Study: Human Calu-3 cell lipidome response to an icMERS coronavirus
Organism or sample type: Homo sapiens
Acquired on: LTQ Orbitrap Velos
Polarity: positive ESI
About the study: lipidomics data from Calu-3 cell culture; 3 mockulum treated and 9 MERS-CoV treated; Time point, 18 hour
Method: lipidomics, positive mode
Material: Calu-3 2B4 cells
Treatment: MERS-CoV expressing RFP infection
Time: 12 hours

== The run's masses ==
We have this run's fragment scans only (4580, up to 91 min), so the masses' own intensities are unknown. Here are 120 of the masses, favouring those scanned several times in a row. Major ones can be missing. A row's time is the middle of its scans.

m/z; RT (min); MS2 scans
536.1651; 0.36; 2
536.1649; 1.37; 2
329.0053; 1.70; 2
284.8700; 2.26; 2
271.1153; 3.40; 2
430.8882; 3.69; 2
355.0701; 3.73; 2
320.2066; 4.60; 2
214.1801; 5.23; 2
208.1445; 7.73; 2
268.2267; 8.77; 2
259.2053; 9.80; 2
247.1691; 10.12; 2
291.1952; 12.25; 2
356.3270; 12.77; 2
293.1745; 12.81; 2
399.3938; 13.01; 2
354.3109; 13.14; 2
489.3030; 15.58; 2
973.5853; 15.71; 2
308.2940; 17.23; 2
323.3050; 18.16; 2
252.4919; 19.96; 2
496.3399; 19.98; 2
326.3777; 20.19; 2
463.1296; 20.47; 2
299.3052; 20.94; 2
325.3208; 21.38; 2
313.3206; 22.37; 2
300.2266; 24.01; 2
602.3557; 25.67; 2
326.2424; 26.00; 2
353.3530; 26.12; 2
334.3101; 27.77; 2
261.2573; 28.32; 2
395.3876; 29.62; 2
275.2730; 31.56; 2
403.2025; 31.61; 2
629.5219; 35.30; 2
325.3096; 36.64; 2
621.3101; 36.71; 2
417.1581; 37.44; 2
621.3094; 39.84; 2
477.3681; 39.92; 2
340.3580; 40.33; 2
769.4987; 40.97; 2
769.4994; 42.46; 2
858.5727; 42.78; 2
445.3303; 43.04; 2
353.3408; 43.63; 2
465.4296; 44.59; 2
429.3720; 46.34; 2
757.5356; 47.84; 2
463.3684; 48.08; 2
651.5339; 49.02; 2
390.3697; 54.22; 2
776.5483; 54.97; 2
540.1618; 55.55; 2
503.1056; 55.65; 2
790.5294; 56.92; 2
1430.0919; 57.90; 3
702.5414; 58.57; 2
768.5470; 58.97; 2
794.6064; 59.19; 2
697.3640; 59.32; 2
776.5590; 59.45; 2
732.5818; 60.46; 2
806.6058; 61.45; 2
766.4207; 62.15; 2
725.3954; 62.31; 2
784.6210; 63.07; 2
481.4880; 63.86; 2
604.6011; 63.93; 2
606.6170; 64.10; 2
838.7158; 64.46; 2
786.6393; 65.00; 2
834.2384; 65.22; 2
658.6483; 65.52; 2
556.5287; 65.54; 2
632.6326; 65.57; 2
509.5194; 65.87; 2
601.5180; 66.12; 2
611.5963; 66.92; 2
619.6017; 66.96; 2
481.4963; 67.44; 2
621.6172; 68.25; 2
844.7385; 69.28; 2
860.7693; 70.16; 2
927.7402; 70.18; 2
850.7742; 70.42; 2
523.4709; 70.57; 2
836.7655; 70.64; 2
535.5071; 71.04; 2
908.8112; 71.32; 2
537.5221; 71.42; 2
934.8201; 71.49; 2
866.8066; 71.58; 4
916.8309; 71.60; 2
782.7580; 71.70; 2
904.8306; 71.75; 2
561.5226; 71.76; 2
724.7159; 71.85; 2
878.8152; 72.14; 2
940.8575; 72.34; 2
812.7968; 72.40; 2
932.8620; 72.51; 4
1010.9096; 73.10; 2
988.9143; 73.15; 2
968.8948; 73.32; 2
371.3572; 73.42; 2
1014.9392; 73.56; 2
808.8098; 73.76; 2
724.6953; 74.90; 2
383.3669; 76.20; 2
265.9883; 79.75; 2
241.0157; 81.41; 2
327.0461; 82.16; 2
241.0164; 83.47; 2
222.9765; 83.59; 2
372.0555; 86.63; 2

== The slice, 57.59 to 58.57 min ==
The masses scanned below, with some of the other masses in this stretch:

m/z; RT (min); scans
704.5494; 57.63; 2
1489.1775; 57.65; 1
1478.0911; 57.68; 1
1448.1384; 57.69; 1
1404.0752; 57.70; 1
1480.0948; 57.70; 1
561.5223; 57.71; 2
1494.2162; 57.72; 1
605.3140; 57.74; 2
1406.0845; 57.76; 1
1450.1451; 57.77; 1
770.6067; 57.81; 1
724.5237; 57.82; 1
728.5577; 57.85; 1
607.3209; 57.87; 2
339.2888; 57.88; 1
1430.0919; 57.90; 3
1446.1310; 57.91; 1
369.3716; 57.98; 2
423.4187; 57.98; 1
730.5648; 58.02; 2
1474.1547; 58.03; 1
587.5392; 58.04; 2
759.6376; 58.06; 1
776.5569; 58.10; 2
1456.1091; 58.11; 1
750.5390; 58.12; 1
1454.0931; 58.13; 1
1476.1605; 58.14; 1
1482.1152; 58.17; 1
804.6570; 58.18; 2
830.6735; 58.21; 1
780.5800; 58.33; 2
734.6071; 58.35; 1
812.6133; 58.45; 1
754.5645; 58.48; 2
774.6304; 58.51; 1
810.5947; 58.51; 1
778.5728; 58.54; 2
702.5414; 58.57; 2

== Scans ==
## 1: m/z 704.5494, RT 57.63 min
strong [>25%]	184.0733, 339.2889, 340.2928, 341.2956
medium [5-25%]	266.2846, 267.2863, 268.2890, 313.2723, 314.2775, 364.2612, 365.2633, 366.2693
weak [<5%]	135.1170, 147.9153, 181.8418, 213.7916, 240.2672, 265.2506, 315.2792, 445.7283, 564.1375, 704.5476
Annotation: Best ion formula, uncertain: C39H77NO7P+. The selected precursor is its M+2 isotope peak.

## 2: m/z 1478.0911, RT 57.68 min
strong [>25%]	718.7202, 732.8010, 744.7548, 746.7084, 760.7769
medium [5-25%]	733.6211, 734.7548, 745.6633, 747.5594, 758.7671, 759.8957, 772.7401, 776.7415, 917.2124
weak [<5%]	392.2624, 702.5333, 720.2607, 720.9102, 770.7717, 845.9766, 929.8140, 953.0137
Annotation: Best ion formula, uncertain: C82H156N2NaO14P2+. This ion alone may not settle the call. Some main peaks are unassigned, so the spectrum may be mixed.

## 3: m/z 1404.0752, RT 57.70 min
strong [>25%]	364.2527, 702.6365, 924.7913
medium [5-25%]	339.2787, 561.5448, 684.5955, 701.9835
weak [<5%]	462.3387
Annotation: Ion formula C78H153N2O14P2+; adduct and structure open. This ion alone may not settle the call. Some main peaks are unassigned, so the spectrum may be mixed.

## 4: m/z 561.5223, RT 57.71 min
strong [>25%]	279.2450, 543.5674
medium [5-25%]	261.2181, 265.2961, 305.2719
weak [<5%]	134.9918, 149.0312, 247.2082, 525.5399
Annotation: Best ion formula, uncertain: C37H69O3+. A better scan would help confirm this. Some main peaks are unassigned, so the spectrum may be mixed.

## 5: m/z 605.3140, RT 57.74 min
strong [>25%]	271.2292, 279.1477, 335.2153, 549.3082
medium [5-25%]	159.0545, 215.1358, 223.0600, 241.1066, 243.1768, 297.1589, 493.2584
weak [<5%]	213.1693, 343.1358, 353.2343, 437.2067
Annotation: Ion formula C33H51O6P2+; adduct and structure open. A better scan would help confirm this.

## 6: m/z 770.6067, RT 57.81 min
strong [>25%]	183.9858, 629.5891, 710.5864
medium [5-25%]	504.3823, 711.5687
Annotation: Best ion formula, uncertain: C44H85NO7P+. A better scan would help confirm this.
Peak assignments:
m/z 711.5687 C42H80O6P+ (loss of C2H5NO)
m/z 710.5864 C42H81NO5P+ (loss of C2H4O2)
m/z 629.5891 C42H77O3+
m/z 504.3823 C27H55NO5P+

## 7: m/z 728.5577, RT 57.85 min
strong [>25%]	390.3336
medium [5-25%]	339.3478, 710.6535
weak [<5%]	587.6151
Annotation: Best ion formula, uncertain: C41H79NO7P+.

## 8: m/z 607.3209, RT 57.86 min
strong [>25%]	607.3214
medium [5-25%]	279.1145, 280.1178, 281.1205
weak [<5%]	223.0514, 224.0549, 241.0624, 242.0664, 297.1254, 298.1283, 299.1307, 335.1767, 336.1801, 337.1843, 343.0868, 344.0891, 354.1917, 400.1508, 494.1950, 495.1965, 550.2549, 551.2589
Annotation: Best ion formula, uncertain: C33H51O6P2+. The selected precursor is its M+2 isotope peak.

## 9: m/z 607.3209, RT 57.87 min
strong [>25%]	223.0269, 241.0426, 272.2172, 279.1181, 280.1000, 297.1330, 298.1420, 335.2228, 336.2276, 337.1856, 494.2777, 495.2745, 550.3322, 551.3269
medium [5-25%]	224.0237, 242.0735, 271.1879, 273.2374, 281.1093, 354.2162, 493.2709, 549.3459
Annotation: Best ion formula, uncertain: C33H51O6P2+. The selected precursor is its M+2 isotope peak.

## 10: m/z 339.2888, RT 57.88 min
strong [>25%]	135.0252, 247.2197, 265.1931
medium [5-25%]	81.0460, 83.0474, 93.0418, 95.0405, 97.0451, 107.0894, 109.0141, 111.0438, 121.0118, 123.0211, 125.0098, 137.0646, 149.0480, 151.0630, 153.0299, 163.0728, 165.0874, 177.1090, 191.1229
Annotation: Ion formula C21H39O3+; adduct and structure open. A better scan would help confirm this. Some main peaks are unassigned, so the spectrum may be mixed.

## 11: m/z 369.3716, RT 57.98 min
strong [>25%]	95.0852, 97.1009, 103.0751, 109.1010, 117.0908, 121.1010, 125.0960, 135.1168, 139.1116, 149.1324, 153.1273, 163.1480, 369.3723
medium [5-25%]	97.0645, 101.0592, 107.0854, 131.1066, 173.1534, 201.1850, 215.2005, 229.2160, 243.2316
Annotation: Best ion formula, uncertain: C24H49O2+.
Peak assignments:
m/z 369.3723 C24H49O2+ precursor
m/z 243.2316 C15H31O2+
m/z 229.2160 C14H29O2+
m/z 215.2005 C13H27O2+
m/z 201.1850 C12H25O2+
m/z 173.1534 C10H21O2+
m/z 163.1480 C12H19+
m/z 153.1273 C10H17O+
m/z 149.1324 C11H17+
m/z 139.1116 C9H15O+
m/z 135.1168 C10H15+
m/z 131.1066 C7H15O2+
m/z 125.0960 C8H13O+
m/z 121.1010 C9H13+
m/z 117.0908 C6H13O2+
m/z 109.1010 C8H13+
m/z 107.0854 C8H11+
m/z 103.0751 C5H11O2+
m/z 101.0592 C5H9O2+
m/z 97.1009 C7H13+
m/z 97.0645 C6H9O+
m/z 95.0852 C7H11+

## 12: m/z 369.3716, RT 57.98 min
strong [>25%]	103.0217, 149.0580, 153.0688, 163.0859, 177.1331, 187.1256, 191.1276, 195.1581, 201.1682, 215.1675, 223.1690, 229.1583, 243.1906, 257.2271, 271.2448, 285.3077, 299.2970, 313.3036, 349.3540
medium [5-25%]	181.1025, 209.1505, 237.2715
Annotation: Best ion formula, uncertain: C24H49O2+. Some main peaks are unassigned, so the spectrum may be mixed.

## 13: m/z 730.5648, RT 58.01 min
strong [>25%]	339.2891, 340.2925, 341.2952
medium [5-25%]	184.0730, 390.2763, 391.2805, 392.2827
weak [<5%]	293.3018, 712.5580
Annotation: Best ion formula, uncertain: C41H79NO7P+. The selected precursor is its M+2 isotope peak.

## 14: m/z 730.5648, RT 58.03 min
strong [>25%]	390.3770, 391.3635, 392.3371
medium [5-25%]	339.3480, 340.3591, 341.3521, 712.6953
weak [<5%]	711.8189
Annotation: Best ion formula, uncertain: C41H79NO7P+. The selected precursor is its M+2 isotope peak.

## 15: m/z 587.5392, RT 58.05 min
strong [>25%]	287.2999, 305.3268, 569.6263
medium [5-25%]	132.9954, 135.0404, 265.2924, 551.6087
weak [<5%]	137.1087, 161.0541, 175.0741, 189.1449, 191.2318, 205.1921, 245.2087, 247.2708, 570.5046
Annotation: Best ion formula, uncertain: C39H71O3+. A better scan would help confirm this. Some main peaks are unassigned, so the spectrum may be mixed.

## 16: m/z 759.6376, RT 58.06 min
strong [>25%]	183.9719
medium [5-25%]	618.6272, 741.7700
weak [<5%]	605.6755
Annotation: Best ion formula, uncertain: C43H88N2O6P+. A better scan would help confirm this. Some main peaks are unassigned, so the spectrum may be mixed.

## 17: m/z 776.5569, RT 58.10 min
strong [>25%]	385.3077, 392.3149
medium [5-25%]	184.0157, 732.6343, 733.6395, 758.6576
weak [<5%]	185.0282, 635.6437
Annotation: A weak lead: PE 40:5, C45H80NO8P, [M+H-H2O]+. A better scan would help confirm this.
Peak assignments:
m/z 392.3149 C24H42NO3+
m/z 184.0157 C7H7NO3P+

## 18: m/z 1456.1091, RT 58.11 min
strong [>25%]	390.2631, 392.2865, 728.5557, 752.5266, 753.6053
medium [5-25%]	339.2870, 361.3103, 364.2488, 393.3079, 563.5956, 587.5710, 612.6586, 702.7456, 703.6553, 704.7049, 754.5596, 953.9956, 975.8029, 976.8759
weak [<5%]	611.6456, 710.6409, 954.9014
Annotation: Best ion formula, uncertain: C82H157N2O14P2+. This ion alone may not settle the call. Some main peaks are unassigned, so the spectrum may be mixed.

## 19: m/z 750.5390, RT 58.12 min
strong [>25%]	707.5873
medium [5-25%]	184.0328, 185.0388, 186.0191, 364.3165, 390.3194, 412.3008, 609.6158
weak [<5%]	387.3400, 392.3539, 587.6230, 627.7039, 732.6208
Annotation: Ion formula C41H78NNaO7P+; adduct and structure open. A better scan would help confirm this. Some main peaks are unassigned, so the spectrum may be mixed.

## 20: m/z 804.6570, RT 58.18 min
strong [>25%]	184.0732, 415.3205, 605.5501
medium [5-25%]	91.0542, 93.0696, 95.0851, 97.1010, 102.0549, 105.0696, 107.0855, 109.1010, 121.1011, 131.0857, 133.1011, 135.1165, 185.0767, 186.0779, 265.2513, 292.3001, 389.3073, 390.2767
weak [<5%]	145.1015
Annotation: Fragments with one fitting formula: 135.1165 C10H15+, 133.1011 C10H13+, 131.0857 C10H11+, 121.1011 C9H13+, 109.1010 C8H13+, 107.0855 C8H11+, 105.0696 C8H9+, 102.0549 C4H8NO2+, 97.1010 C7H13+, 95.0851 C7H11+, 93.0696 C7H9+, 91.0542 C7H7+.

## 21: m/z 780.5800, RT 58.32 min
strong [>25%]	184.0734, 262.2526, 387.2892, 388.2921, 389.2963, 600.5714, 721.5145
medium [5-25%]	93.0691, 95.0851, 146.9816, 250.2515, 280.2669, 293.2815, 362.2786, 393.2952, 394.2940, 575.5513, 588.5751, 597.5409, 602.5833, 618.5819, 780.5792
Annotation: Best ion formula, uncertain: C45H81NO7P+. Likely class: Glycerophospholipids. The selected precursor is its M+2 isotope peak.

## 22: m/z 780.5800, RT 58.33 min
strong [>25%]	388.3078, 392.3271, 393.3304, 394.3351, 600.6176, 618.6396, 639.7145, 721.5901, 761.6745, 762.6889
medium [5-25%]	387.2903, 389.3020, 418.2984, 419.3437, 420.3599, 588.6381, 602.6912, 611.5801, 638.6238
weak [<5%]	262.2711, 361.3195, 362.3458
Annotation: Ion formula C45H81NO7P+; adduct and structure open. The selected precursor is its M+2 isotope peak.

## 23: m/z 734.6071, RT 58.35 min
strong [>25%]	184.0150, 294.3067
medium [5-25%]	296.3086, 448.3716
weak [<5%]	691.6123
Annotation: A weak lead: PC O-33:0, C41H84NO7P, [M+H]+. A better scan would help confirm this.
Peak assignments:
m/z 184.0150 C7H7NO3P+

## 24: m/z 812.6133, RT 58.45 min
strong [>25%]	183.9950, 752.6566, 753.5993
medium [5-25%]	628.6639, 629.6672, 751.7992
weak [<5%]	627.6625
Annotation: Best ion formula, uncertain: C46H87NO8P+. A better scan would help confirm this. Some main peaks are unassigned, so the spectrum may be mixed.

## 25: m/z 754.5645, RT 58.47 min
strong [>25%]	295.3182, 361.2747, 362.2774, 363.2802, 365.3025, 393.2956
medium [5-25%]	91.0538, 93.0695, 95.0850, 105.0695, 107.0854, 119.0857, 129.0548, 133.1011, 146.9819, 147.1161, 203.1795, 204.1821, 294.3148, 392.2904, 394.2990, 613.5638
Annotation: Fragments with one fitting formula: 147.1161 C11H15+, 133.1011 C10H13+, 129.0548 C6H9O3+, 119.0857 C9H11+, 107.0854 C8H11+, 105.0695 C8H9+, 95.0850 C7H11+, 93.0695 C7H9+, 91.0538 C7H7+.

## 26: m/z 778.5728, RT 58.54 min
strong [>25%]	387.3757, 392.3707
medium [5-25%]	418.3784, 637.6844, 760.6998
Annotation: Ion formula C45H81NO7P+; adduct and structure open. A better scan would help confirm this. Some main peaks are unassigned, so the spectrum may be mixed.

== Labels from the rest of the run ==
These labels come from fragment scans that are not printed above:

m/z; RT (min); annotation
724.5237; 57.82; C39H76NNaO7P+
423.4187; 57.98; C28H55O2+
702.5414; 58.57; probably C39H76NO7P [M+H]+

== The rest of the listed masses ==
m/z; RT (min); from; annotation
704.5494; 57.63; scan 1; perhaps an isotope peak of C39H77NO7P+
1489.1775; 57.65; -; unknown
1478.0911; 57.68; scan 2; tentatively C82H156N2NaO14P2+ (the spectrum may be mixed)
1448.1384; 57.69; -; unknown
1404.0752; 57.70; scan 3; probably C78H153N2O14P2+ (the spectrum may be mixed)
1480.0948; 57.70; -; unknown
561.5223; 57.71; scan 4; tentatively C37H69O3+ (the spectrum may be mixed)
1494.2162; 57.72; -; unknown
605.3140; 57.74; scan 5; probably C33H51O6P2+
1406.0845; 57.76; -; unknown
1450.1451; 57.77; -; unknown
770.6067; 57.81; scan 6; tentatively C44H85NO7P+
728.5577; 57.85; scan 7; tentatively C41H79NO7P+
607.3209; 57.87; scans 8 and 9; perhaps an isotope peak of C33H51O6P2+
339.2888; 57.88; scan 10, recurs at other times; probably C21H39O3+ (the spectrum may be mixed) (perhaps background, or a peak's tail)
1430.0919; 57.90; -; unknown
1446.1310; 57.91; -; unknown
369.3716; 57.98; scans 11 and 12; tentatively C24H49O2+
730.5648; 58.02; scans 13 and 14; perhaps an isotope peak of C41H79NO7P+
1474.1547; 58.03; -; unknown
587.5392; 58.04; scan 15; tentatively C39H71O3+ (the spectrum may be mixed)
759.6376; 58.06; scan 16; tentatively C43H88N2O6P+ (the spectrum may be mixed)
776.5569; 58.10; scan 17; tentatively PE 40:5, C45H80NO8P [M+H-H2O]+
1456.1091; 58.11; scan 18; tentatively C82H157N2O14P2+ (the spectrum may be mixed)
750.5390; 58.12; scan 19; probably C41H78NNaO7P+ (the spectrum may be mixed)
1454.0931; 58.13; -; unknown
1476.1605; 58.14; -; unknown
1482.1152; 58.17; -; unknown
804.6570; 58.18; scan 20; unknown
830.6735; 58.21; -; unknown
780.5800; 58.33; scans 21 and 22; perhaps an isotope peak of C45H81NO7P+
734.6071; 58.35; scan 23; tentatively PC O-33:0, C41H84NO7P [M+H]+
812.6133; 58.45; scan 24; tentatively C46H87NO8P+ (the spectrum may be mixed)
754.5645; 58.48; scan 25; unknown
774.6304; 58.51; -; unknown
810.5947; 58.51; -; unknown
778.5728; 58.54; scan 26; probably C45H81NO7P+ (the spectrum may be mixed)